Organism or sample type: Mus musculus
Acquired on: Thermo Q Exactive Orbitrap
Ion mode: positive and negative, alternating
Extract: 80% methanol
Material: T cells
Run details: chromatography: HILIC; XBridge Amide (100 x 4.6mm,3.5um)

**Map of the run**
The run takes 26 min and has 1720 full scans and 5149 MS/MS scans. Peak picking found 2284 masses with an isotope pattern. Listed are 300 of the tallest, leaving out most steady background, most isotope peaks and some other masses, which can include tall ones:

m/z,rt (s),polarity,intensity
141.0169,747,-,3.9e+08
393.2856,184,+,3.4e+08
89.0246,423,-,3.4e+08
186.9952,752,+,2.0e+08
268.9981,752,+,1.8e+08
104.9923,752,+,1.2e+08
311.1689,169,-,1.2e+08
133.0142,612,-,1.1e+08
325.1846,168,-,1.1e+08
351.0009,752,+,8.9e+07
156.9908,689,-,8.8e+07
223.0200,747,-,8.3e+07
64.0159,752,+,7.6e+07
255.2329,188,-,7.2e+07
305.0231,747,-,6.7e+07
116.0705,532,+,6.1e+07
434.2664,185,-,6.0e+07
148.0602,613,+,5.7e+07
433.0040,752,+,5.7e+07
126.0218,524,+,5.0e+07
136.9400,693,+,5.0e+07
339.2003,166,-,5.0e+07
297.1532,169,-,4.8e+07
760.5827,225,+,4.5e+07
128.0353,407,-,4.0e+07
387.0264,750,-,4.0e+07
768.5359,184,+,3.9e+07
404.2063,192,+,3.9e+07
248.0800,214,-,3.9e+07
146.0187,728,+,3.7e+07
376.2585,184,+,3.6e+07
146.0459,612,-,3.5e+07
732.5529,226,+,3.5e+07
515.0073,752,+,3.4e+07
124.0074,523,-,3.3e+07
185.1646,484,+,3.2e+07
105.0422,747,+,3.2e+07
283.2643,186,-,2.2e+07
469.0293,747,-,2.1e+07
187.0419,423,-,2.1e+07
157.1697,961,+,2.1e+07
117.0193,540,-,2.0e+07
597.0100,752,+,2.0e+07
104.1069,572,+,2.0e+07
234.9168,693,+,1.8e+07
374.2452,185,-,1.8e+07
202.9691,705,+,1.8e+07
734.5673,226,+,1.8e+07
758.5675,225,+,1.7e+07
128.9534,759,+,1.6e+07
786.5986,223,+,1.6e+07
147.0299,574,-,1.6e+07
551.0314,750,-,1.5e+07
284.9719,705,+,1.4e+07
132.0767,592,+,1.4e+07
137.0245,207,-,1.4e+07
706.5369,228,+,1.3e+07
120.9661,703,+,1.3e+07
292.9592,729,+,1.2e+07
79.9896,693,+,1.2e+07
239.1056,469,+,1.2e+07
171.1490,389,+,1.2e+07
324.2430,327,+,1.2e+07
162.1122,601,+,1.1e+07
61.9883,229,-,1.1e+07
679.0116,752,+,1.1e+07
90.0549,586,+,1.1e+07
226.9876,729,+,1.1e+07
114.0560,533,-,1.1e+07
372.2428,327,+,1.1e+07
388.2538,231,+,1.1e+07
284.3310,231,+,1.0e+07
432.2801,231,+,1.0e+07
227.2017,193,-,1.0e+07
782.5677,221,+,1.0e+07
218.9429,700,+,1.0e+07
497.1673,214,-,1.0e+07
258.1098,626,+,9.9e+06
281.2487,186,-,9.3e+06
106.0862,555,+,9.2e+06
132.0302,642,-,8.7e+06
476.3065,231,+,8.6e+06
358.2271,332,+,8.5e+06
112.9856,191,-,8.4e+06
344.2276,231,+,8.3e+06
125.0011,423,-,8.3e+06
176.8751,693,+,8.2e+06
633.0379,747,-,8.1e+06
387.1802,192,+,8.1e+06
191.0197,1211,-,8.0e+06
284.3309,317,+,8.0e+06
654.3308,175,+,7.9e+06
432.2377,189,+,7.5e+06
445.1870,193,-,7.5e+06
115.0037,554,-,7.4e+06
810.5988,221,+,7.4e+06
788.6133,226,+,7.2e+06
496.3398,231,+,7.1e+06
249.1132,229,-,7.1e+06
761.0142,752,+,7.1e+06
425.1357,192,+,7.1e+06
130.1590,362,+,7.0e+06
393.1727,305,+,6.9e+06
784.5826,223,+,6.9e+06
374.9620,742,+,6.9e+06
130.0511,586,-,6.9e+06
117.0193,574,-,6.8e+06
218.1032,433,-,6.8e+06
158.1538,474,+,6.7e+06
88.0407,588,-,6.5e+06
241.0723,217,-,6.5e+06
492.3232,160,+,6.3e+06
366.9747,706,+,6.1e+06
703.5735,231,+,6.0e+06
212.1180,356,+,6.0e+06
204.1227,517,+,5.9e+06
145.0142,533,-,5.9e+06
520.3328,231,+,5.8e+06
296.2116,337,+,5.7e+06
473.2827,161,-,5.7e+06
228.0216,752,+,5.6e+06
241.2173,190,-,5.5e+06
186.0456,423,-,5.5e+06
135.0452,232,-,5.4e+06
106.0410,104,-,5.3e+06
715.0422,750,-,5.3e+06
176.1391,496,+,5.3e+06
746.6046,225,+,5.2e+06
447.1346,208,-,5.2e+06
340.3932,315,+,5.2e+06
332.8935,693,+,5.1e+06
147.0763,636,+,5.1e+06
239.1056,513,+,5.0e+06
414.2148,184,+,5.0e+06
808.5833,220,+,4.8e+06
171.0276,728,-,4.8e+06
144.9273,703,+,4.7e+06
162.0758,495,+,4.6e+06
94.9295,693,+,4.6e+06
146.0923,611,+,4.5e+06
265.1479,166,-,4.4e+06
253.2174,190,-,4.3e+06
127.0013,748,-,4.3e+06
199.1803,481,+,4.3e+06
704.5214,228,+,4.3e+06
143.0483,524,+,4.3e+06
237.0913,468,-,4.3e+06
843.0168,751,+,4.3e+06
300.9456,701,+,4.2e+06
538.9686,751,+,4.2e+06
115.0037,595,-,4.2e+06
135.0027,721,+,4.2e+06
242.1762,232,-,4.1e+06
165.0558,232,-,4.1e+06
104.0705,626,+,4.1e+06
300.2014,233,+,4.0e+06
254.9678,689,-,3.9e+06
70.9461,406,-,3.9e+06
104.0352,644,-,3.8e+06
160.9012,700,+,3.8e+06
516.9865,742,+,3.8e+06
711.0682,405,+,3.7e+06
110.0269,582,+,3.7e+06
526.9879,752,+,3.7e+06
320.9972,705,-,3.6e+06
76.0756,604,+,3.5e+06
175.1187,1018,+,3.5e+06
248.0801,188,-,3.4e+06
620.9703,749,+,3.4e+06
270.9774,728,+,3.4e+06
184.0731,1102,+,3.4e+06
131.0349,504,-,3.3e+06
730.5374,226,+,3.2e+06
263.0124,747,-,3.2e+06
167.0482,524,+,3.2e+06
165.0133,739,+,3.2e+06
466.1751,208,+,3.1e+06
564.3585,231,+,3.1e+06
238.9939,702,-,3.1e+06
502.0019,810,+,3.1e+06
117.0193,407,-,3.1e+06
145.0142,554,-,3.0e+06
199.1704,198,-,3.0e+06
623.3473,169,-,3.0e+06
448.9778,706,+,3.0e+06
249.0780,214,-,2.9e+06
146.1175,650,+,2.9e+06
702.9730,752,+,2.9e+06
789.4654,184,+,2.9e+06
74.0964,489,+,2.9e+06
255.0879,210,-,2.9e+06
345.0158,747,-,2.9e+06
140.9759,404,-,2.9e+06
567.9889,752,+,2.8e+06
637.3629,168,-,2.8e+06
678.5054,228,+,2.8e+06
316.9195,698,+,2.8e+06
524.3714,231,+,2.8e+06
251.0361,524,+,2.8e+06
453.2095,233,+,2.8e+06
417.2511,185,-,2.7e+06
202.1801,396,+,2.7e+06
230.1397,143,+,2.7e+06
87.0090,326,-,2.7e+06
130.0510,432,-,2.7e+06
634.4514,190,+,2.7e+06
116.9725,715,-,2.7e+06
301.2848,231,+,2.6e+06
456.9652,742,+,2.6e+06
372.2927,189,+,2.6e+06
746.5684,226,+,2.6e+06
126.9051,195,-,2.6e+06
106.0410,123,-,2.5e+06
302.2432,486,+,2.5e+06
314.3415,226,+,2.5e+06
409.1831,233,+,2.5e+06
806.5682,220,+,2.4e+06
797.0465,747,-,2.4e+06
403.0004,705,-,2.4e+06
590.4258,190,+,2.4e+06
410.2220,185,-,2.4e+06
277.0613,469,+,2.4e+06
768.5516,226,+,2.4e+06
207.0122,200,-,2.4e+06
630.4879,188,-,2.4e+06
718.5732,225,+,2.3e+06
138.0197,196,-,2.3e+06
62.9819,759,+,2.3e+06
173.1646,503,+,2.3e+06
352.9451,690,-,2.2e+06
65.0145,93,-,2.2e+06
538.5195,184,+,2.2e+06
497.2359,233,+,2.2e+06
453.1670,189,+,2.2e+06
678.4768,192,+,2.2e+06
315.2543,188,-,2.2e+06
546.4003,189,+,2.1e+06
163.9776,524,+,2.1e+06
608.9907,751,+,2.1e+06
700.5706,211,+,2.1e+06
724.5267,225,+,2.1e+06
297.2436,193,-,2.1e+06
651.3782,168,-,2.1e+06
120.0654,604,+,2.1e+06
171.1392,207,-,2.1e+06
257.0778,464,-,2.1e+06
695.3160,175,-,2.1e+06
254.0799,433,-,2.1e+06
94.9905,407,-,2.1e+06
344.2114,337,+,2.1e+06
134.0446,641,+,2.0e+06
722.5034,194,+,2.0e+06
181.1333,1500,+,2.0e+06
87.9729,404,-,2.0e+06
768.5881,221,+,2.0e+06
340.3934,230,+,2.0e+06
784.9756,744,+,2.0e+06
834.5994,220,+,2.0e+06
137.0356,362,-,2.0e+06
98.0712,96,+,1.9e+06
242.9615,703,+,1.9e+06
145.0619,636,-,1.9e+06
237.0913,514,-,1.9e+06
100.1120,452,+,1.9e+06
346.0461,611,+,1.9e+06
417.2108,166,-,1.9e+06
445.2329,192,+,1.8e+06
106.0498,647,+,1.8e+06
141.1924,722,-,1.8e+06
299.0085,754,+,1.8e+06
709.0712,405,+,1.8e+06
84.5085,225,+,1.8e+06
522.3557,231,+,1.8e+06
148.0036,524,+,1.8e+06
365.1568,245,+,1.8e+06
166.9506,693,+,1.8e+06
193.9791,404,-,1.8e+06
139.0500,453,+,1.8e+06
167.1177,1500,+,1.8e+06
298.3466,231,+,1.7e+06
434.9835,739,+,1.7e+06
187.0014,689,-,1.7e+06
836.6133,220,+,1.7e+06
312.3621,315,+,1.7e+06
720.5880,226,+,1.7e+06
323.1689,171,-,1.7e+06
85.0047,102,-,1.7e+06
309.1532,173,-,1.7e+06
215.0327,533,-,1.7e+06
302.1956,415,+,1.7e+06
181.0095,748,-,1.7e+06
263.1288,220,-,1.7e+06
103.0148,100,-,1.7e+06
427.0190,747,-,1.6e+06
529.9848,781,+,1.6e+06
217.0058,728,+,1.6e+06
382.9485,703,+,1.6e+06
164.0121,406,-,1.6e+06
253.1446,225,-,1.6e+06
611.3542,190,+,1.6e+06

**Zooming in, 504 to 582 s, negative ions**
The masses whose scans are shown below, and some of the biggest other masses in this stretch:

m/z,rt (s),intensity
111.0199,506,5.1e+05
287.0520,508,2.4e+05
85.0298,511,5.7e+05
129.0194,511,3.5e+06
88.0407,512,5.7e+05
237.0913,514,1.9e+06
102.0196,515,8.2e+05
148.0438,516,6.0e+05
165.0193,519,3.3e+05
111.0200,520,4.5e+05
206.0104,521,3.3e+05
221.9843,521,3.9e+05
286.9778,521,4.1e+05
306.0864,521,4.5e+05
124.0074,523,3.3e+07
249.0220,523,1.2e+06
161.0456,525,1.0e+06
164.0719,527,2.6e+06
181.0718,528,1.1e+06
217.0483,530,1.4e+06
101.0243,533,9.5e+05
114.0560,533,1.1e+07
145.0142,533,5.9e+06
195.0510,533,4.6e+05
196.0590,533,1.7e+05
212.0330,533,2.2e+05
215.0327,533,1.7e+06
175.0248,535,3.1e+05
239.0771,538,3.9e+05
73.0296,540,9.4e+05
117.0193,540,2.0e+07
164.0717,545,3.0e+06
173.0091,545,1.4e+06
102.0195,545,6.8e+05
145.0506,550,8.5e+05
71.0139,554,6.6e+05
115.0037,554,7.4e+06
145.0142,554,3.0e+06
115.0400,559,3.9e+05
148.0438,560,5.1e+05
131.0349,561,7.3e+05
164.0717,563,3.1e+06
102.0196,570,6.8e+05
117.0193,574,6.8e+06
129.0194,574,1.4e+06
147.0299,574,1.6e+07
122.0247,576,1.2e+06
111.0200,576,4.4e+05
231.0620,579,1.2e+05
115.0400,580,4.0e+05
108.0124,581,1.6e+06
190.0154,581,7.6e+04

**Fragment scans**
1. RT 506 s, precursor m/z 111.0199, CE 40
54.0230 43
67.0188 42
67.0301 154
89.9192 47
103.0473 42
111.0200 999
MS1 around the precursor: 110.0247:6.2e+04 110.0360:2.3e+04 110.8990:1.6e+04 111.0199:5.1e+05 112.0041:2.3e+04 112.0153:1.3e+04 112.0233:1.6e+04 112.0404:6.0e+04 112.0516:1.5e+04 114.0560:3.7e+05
The ion is C4H3N2O2-. Confidence 1.00.
Annotated peaks:
67.0301 C3H3N2- (CO2 lost)
111.0200 C4H3N2O2- precursor

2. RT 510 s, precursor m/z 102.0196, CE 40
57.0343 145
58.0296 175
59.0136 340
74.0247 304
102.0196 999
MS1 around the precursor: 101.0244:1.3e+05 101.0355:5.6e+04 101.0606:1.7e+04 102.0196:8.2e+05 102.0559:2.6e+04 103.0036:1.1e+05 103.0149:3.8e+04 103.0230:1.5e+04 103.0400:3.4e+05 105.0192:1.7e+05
[M-H]- of C3H5NO3; best candidate, uncertain: N-formylglycine, O=CNCC(=O)O. Confidence 0.69.
Structure candidates for C3H5NO3 [M-H]-, most likely first:
N-formylglycine, O=CNCC(=O)O: 0.69
something else: 0.31
Annotated peaks:
58.0296 C2H4NO- (CO2 lost)
59.0136 C2H3O2- (HNCO lost)
74.0247 C2H4NO2- (CO lost)
102.0196 C3H4NO3- precursor

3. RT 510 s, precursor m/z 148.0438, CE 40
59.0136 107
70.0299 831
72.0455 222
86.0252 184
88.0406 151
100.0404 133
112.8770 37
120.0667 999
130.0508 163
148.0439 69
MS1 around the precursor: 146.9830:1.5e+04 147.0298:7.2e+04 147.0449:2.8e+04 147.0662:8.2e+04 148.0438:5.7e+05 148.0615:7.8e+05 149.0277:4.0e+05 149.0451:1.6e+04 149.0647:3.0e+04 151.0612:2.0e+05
The ion is C5H10NO2S-. Confidence 0.94. Class: Carboxylic acids and derivatives. The spectrum may be mixed.
Annotated peaks:
59.0136 C2H3O2- (C3H7NS lost)
70.0299 C3H4NO- (C2H6OS lost)
72.0455 C3H6NO- (C2H4OS lost)
86.0252 C3H4NO2- (C2H6S lost)
88.0406 C3H6NO2- (C2H4S lost)
100.0404 C4H6NO2- (CH4S lost)
148.0439 C5H10NO2S- precursor

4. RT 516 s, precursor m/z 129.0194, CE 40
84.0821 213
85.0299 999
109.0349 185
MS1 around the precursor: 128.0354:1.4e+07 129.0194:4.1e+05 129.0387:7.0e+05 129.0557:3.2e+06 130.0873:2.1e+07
Likely formula C5H6O4 ([M-H]-, ion C5H5O4-). Confidence 0.78. The spectrum may be mixed.
Structure candidates for C5H6O4 [M-H]-, most likely first:
Itaconic acid, C=C(CC(=O)O)C(=O)O: 0.36
Citraconic acid, CC(=CC(=O)O)C(=O)O: 0.07
something else: 0.57
Annotated peaks:
85.0299 C4H5O2- (CO2 lost)

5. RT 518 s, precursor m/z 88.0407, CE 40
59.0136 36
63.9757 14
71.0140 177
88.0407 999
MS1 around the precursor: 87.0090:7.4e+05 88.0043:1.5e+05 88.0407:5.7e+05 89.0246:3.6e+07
Likely formula C3H7NO2 ([M-H]-, ion C3H6NO2-). Confidence 0.87.
Annotated peaks:
59.0136 C2H3O2- (CH3N lost)
71.0140 C3H3O2- (NH3 lost)
88.0407 C3H6NO2- precursor

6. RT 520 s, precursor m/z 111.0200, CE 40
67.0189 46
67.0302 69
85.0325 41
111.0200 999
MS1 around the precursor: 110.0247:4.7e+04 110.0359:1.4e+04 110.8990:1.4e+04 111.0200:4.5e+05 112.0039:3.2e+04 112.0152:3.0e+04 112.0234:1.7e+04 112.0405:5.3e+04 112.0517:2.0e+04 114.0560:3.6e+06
The ion is C4H3N2O2-.

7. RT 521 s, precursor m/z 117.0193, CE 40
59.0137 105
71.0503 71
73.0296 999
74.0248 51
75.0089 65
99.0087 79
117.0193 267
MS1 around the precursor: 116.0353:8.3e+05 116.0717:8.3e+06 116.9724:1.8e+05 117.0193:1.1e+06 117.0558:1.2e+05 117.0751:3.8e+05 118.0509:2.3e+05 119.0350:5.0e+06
Likely Succinic acid, O=C(O)CCC(=O)O (C4H6O4, [M-H]-). Confidence 0.78.
Structure candidates for C4H6O4 [M-H]-, most likely first:
Succinic acid, O=C(O)CCC(=O)O: 0.78
something else: 0.22
Annotated peaks:
59.0137 C2H3O2- acetate or sugar cross-ring ion
73.0296 C3H5O2- (CO2 lost)
75.0089 C2H3O3- (C2H2O lost)
99.0087 C4H3O3- (H2O lost)
117.0193 C4H5O4- precursor

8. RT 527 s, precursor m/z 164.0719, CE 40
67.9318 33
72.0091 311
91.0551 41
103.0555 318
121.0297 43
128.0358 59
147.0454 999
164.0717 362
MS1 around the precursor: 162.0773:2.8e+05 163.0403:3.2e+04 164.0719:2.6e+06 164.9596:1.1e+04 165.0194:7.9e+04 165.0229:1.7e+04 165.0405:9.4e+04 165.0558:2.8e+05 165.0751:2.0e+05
Likely Phenylalanine, NC(Cc1ccccc1)C(=O)O (C9H11NO2, [M-H]-). Confidence 0.74. Class: Carboxylic acids and derivatives.
Structure candidates for C9H11NO2 [M-H]-, most likely first:
Phenylalanine, NC(Cc1ccccc1)C(=O)O: 0.74
something else: 0.26
Annotated peaks:
72.0091 C2H2NO2- (C7H8 lost)
91.0551 C7H7- (*Cc1ccccc1)
103.0555 C8H7- (CH3NO2 lost)
121.0297 C7H5O2- (C2H5N lost)
147.0454 C9H7O2- (NH3 lost)
164.0717 C9H10NO2- precursor

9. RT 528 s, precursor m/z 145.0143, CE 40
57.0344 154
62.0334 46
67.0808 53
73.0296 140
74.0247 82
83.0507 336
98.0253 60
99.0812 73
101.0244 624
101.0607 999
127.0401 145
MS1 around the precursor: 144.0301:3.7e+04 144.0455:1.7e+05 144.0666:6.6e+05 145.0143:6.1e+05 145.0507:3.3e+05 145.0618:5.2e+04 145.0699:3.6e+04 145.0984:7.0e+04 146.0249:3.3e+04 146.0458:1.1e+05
Tentative composition C5H5O5-. The call may need more than this one scan.

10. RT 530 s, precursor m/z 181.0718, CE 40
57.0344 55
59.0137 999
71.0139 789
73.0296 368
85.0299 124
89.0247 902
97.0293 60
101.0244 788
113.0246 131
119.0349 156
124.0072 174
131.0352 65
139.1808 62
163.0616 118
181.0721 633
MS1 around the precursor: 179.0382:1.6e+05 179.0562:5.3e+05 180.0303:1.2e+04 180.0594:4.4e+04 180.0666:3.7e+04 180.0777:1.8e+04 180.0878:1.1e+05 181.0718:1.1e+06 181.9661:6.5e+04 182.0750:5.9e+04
Formula C6H14O6, ion [M-H]-. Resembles Mannitol (OCC(O)C(O)C(O)C(O)CO) but not peak for peak; possibly an isomer.
Annotated peaks:
59.0137 C2H3O2- (C4H10O4 lost)
71.0139 C3H3O2-
73.0296 C3H5O2- (C3H8O4 lost)
85.0299 C4H5O2-
89.0247 C3H5O3- (C3H8O3 lost)
101.0244 C4H5O3-
113.0246 C5H5O3-
119.0349 C4H7O4- (C2H6O2 lost)
131.0352 C5H7O4-
163.0616 C6H11O5- (H2O lost)
181.0721 C6H13O6- precursor

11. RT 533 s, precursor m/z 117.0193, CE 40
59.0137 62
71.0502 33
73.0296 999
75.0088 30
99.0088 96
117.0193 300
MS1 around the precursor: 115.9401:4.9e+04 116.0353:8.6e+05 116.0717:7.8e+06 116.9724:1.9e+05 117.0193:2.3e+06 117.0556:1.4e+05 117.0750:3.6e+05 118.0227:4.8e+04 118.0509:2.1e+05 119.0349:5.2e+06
Likely Succinic acid, O=C(O)CCC(=O)O (C4H6O4, [M-H]-). Confidence 0.78.
Structure candidates for C4H6O4 [M-H]-, most likely first:
Succinic acid, O=C(O)CCC(=O)O: 0.78
something else: 0.22
Annotated peaks:
59.0137 C2H3O2- acetate or sugar cross-ring ion
73.0296 C3H5O2- (CO2 lost)
99.0088 C4H3O3- (H2O lost)
117.0193 C4H5O4- precursor

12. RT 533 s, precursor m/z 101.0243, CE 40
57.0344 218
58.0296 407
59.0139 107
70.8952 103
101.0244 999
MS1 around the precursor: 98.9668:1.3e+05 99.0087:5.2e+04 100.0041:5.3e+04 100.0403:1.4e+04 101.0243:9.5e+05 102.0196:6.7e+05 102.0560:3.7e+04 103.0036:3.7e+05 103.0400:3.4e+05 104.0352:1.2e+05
Comes out with scan 10, whose fragments include this mass, so it may be a piece formed before the scan. From this scan alone: The ion is C4H5O3-. May be an in-source fragment.

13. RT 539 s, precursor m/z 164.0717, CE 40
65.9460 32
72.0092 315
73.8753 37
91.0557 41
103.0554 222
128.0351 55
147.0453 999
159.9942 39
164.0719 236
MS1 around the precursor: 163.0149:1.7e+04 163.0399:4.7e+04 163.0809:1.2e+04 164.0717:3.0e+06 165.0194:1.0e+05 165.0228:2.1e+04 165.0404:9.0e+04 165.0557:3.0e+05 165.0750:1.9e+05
Likely Phenylalanine, NC(Cc1ccccc1)C(=O)O (C9H11NO2, [M-H]-). Confidence 0.74.
Structure candidates for C9H11NO2 [M-H]-, most likely first:
Phenylalanine, NC(Cc1ccccc1)C(=O)O: 0.74
something else: 0.26
Annotated peaks:
72.0092 C2H2NO2- (C7H8 lost)
91.0557 C7H7- (*Cc1ccccc1)
103.0554 C8H7- (CH3NO2 lost)
147.0453 C9H7O2- (NH3 lost)
164.0719 C9H10NO2- precursor

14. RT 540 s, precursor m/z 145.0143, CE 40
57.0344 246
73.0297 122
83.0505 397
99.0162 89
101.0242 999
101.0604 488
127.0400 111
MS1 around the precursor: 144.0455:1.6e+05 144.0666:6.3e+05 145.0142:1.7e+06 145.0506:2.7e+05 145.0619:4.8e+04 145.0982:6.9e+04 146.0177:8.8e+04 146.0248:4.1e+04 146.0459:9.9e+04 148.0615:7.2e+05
[M-H]- of C5H6O5; best candidate, uncertain: Alpha-ketoglutaric acid, O=C(O)CCC(=O)C(=O)O. Confidence 0.65.
Structure candidates for C5H6O5 [M-H]-, most likely first:
Alpha-ketoglutaric acid, O=C(O)CCC(=O)C(=O)O: 0.65
Acetonedicarboxylic acid, O=C(O)CC(=O)CC(=O)O: 0.09
something else: 0.26
Annotated peaks:
57.0344 C3H5O- (C2O4 lost)
73.0297 C3H5O2- (C2O3 lost)
101.0242 C4H5O3- (CO2 lost)

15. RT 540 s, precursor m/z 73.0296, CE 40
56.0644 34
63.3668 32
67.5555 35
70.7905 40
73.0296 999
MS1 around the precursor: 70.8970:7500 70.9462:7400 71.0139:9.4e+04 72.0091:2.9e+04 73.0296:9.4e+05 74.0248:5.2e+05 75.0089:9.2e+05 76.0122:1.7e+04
Appears at about the same time as scan 11, whose fragments include this mass, so it may be a piece broken off in the ion source. Going by this scan only: The ion is C3H5O2-. May be an in-source fragment.

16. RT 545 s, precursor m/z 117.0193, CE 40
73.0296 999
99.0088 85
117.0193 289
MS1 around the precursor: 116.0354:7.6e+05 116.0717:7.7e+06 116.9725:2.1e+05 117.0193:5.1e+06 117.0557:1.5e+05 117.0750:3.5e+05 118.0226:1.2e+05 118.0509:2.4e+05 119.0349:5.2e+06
Likely Succinic acid, O=C(O)CCC(=O)O (C4H6O4, [M-H]-). Confidence 0.78.
Structure candidates for C4H6O4 [M-H]-, most likely first:
Succinic acid, O=C(O)CCC(=O)O: 0.78
something else: 0.22
Annotated peaks:
73.0296 C3H5O2- (CO2 lost)
99.0088 C4H3O3- (H2O lost)
117.0193 C4H5O4- precursor

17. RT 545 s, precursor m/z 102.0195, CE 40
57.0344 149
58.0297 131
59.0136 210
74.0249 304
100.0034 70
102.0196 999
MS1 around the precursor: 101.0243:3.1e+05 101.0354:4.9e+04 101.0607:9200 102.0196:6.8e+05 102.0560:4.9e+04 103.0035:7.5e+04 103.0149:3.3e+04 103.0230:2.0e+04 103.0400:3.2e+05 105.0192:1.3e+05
[M-H]- of C3H5NO3; best candidate, uncertain: N-formylglycine, O=CNCC(=O)O. Confidence 0.68.
Structure candidates for C3H5NO3 [M-H]-, most likely first:
N-formylglycine, O=CNCC(=O)O: 0.68
something else: 0.32
Annotated peaks:
58.0297 C2H4NO- (CO2 lost)
59.0136 C2H3O2- (HNCO lost)
74.0249 C2H4NO2- (CO lost)
102.0196 C3H4NO3- precursor

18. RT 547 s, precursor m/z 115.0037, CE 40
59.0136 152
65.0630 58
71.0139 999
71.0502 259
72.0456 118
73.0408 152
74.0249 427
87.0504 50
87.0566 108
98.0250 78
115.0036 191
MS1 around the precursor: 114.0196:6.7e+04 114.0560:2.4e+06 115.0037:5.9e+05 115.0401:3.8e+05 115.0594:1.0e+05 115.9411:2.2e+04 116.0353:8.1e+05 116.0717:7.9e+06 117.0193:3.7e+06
[M-H]- of C4H4O4; best candidate, uncertain: Fumaric acid, O=C(O)C=CC(=O)O. Confidence 0.51.
Structure candidates for C4H4O4 [M-H]-, most likely first:
Fumaric acid, O=C(O)C=CC(=O)O: 0.51
5,5-dihydroxyfuran-2-one, O=C1C=CC(O)(O)O1: 0.08
3-hydroxy-4-oxobut-2-enoic acid, O=CC(O)=CC(=O)O: 0.08
something else: 0.33
Annotated peaks:
59.0136 C2H3O2- (C2O2 lost)
71.0139 C3H3O2- (CO2 lost)
115.0036 C4H3O4- precursor

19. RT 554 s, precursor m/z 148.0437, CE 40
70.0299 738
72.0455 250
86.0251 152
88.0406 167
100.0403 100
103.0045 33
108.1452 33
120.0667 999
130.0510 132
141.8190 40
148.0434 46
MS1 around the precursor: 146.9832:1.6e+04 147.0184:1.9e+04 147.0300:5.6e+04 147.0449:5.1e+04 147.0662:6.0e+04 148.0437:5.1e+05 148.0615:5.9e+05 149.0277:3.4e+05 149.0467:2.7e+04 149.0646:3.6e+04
The ion is C5H10NO2S-. Confidence 0.94. The spectrum may be mixed.
Annotated peaks:
70.0299 C3H4NO- (C2H6OS lost)
72.0455 C3H6NO- (C2H4OS lost)
86.0251 C3H4NO2- (C2H6S lost)
88.0406 C3H6NO2- (C2H4S lost)
100.0403 C4H6NO2- (CH4S lost)
148.0434 C5H10NO2S- precursor

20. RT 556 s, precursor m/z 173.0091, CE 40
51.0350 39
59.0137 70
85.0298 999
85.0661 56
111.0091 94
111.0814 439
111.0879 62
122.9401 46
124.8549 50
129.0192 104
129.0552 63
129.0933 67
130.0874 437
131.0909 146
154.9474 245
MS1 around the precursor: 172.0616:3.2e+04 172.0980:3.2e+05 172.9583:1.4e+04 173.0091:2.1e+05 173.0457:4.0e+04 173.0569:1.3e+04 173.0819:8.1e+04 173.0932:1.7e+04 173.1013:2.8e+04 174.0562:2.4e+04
The ion is C6H5O6-. Much of the strong signal is not assigned to this ion. The spectrum may be mixed.

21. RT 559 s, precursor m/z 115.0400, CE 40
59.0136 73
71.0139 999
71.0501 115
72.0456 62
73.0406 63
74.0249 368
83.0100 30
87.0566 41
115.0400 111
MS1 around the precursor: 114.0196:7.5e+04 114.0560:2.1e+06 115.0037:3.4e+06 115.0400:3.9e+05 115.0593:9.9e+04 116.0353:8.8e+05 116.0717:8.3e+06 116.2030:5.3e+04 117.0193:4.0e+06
The ion is C5H7O3-. Confidence 1.00.
Annotated peaks:
59.0136 C2H3O2- (C3H4O lost)
71.0139 C3H3O2- (C2H4O lost)
71.0501 C4H7O- (CO2 lost)
115.0400 C5H7O3- precursor

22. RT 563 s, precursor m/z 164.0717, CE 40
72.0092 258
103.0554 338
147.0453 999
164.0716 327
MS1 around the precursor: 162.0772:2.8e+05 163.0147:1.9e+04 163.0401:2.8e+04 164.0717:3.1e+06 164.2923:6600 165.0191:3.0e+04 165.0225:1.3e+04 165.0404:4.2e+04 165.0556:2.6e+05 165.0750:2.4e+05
Likely Phenylalanine, NC(Cc1ccccc1)C(=O)O (C9H11NO2, [M-H]-). Confidence 0.74.
Structure candidates for C9H11NO2 [M-H]-, most likely first:
Phenylalanine, NC(Cc1ccccc1)C(=O)O: 0.74
something else: 0.26
Annotated peaks:
72.0092 C2H2NO2- (C7H8 lost)
103.0554 C8H7- (CH3NO2 lost)
147.0453 C9H7O2- (NH3 lost)
164.0716 C9H10NO2- precursor

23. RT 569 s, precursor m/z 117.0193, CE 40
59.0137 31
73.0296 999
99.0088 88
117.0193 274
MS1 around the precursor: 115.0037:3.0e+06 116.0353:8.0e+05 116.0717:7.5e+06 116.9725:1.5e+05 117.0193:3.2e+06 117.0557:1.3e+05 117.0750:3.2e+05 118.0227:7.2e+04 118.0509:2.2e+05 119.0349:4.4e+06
Likely Succinic acid, O=C(O)CCC(=O)O (C4H6O4, [M-H]-). Confidence 0.78.
Structure candidates for C4H6O4 [M-H]-, most likely first:
Succinic acid, O=C(O)CCC(=O)O: 0.78
something else: 0.22
Annotated peaks:
73.0296 C3H5O2- (CO2 lost)
99.0088 C4H3O3- (H2O lost)
117.0193 C4H5O4- precursor

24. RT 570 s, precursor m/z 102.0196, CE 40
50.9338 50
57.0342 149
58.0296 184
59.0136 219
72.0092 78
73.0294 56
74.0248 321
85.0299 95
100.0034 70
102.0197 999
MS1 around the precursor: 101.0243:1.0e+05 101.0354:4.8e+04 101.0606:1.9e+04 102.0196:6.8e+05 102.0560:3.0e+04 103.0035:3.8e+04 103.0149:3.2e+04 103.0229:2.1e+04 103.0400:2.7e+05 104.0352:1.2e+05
[M-H]- of C3H5NO3; best candidate, uncertain: N-formylglycine, O=CNCC(=O)O. Confidence 0.70. Class: Carboxylic acids and derivatives.
Structure candidates for C3H5NO3 [M-H]-, most likely first:
N-formylglycine, O=CNCC(=O)O: 0.70
something else: 0.30
Annotated peaks:
58.0296 C2H4NO- (CO2 lost)
59.0136 C2H3O2- (HNCO lost)
72.0092 C2H2NO2- (CH2O lost)
74.0248 C2H4NO2- (CO lost)
102.0197 C3H4NO3- precursor

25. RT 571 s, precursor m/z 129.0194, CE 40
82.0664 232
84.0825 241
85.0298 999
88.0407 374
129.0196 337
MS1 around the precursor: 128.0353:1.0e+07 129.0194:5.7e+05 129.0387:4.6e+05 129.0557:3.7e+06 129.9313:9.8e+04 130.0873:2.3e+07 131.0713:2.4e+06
Likely formula C5H6O4 ([M-H]-, ion C5H5O4-). Confidence 0.85. The spectrum may be mixed.
Structure candidates for C5H6O4 [M-H]-, most likely first:
Itaconic acid, C=C(CC(=O)O)C(=O)O: 0.30
Citraconic acid, CC(=CC(=O)O)C(=O)O: 0.03
something else: 0.67
Annotated peaks:
85.0298 C4H5O2- (CO2 lost)
129.0196 C5H5O4- precursor

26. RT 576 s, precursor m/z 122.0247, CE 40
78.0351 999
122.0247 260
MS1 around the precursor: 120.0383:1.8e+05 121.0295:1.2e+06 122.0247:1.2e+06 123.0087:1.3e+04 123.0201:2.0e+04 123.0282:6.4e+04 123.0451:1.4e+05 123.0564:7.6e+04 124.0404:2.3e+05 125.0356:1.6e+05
Likely formula C6H5NO2 ([M-H]-, ion C6H4NO2-). This scan alone may not settle the call. Confidence 0.91.
Annotated peaks:
78.0351 C5H4N- (CO2 lost)
122.0247 C6H4NO2- precursor

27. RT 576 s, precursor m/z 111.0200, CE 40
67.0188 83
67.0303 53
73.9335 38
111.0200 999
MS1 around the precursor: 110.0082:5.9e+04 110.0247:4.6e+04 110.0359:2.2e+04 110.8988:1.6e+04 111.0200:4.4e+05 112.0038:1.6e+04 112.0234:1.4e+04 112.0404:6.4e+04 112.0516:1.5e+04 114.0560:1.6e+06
The ion is C4H3N2O2-.

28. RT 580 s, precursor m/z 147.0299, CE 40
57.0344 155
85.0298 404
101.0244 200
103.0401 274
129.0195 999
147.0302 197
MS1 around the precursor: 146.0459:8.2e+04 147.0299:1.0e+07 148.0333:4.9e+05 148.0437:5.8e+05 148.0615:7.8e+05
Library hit: 2-Hydroxyglutaric acid; C5H8O5; [M-H]-; O=C(O)CCC(O)C(=O)O. Alternative with the same formula: 3-Hydroxyglutaric acid (O=C(O)CC(O)CC(=O)O).
Annotated peaks:
57.0344 C3H5O- (C2H2O4 lost)
85.0298 C4H5O2- (CH2O3 lost)
101.0244 C4H5O3- (CH2O2 lost)
103.0401 C4H7O3- (CO2 lost)
129.0195 C5H5O4- (H2O lost)
147.0302 C5H7O5- precursor

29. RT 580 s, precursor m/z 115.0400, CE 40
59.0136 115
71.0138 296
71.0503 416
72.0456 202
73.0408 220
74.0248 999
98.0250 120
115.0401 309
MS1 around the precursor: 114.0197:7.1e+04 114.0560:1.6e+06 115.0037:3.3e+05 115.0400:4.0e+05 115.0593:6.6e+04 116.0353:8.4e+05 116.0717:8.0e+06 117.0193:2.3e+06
The ion is C5H7O3-. The spectrum may be mixed.

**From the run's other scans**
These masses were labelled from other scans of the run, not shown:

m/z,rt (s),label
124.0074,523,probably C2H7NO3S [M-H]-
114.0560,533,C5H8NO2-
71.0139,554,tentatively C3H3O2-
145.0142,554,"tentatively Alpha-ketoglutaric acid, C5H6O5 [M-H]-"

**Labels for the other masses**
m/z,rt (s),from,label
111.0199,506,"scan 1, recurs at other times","C4H3N2O2- (perhaps background, or a peak's tail)"
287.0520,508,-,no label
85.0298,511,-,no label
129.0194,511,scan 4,probably C5H6O4 [M-H]- (the spectrum may be mixed)
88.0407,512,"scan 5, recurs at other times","probably C3H7NO2 [M-H]- (perhaps background, or a peak's tail)"
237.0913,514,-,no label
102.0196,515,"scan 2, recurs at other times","tentatively N-formylglycine, C3H5NO3 [M-H]- (perhaps background, or a peak's tail)"
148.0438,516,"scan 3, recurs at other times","C5H10NO2S- (the spectrum may be mixed) (perhaps background, or a peak's tail)"
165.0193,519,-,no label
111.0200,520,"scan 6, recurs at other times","probably C4H3N2O2- (perhaps background, or a peak's tail)"
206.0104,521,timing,probably [M-H+CH3COONa]- of the molecule that gives 124.0074 (C2H7NO3S)
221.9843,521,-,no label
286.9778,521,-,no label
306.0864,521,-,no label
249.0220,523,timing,probably [2M-H]- of the molecule that gives 124.0074 (C2H7NO3S)
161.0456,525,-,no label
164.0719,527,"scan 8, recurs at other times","likely Phenylalanine, C9H11NO2 [M-H]- (perhaps background, or a peak's tail)"
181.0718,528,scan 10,"tentatively Mannitol or an isomer, C6H14O6 [M-H]-"
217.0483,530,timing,probably [M+Cl]- of the molecule that gives 181.0718 (tentatively Mannitol or an isomer)
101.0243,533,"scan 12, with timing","C4H5O3-, probably an in-source fragment of the molecule that gives 181.0718 (tentatively Mannitol or an isomer)"
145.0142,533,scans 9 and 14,"tentatively Alpha-ketoglutaric acid, C5H6O5 [M-H]-"
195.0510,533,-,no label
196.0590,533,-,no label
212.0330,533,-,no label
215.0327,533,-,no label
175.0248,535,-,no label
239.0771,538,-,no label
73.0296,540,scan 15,probably C3H5O2-
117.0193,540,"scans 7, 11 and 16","likely Succinic acid, C4H6O4 [M-H]-"
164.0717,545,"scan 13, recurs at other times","likely Phenylalanine, C9H11NO2 [M-H]- (perhaps background, or a peak's tail)"
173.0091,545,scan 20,probably C6H5O6- (the spectrum may be mixed)
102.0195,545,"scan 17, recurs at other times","tentatively N-formylglycine, C3H5NO3 [M-H]- (perhaps background, or a peak's tail)"
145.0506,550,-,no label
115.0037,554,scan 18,"tentatively Fumaric acid, C4H4O4 [M-H]-"
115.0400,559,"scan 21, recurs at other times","C5H7O3- (perhaps background, or a peak's tail)"
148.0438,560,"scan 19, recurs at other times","C5H10NO2S- (the spectrum may be mixed) (perhaps background, or a peak's tail)"
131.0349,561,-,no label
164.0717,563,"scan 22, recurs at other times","likely Phenylalanine, C9H11NO2 [M-H]- (perhaps background, or a peak's tail)"
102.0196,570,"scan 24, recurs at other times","tentatively N-formylglycine, C3H5NO3 [M-H]- (perhaps background, or a peak's tail)"
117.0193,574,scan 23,"likely Succinic acid, C4H6O4 [M-H]-"
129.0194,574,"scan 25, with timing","C5H5O4-, probably an in-source fragment of the molecule that gives 147.0299 (putatively 2-Hydroxyglutaric acid or an isomer)"
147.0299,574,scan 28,"putatively 2-Hydroxyglutaric acid or an isomer, C5H8O5 [M-H]-"
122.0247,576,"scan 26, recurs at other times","probably C6H5NO2 [M-H]- (perhaps background, or a peak's tail)"
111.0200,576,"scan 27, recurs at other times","probably C4H3N2O2- (perhaps background, or a peak's tail)"
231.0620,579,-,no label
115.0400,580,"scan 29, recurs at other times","probably C5H7O3- (the spectrum may be mixed) (perhaps background, or a peak's tail)"
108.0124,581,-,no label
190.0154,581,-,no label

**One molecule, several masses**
- At 523 s, 3 masses probably come from one molecule, C2H7NO3S: 124.0074 [M-H]-, 206.0104 [M-H+CH3COONa]- and 249.0220 [2M-H]-.
- At 528 s, 3 masses probably come from one molecule, tentatively Mannitol or an isomer (C6H14O6): 181.0718 [M-H]-, 217.0483 [M+Cl]- and 101.0243 fragment.
- At 574 s, 2 masses probably come from one molecule, putatively 2-Hydroxyglutaric acid or an isomer (C5H8O5): 147.0299 [M-H]- and 129.0194 fragment.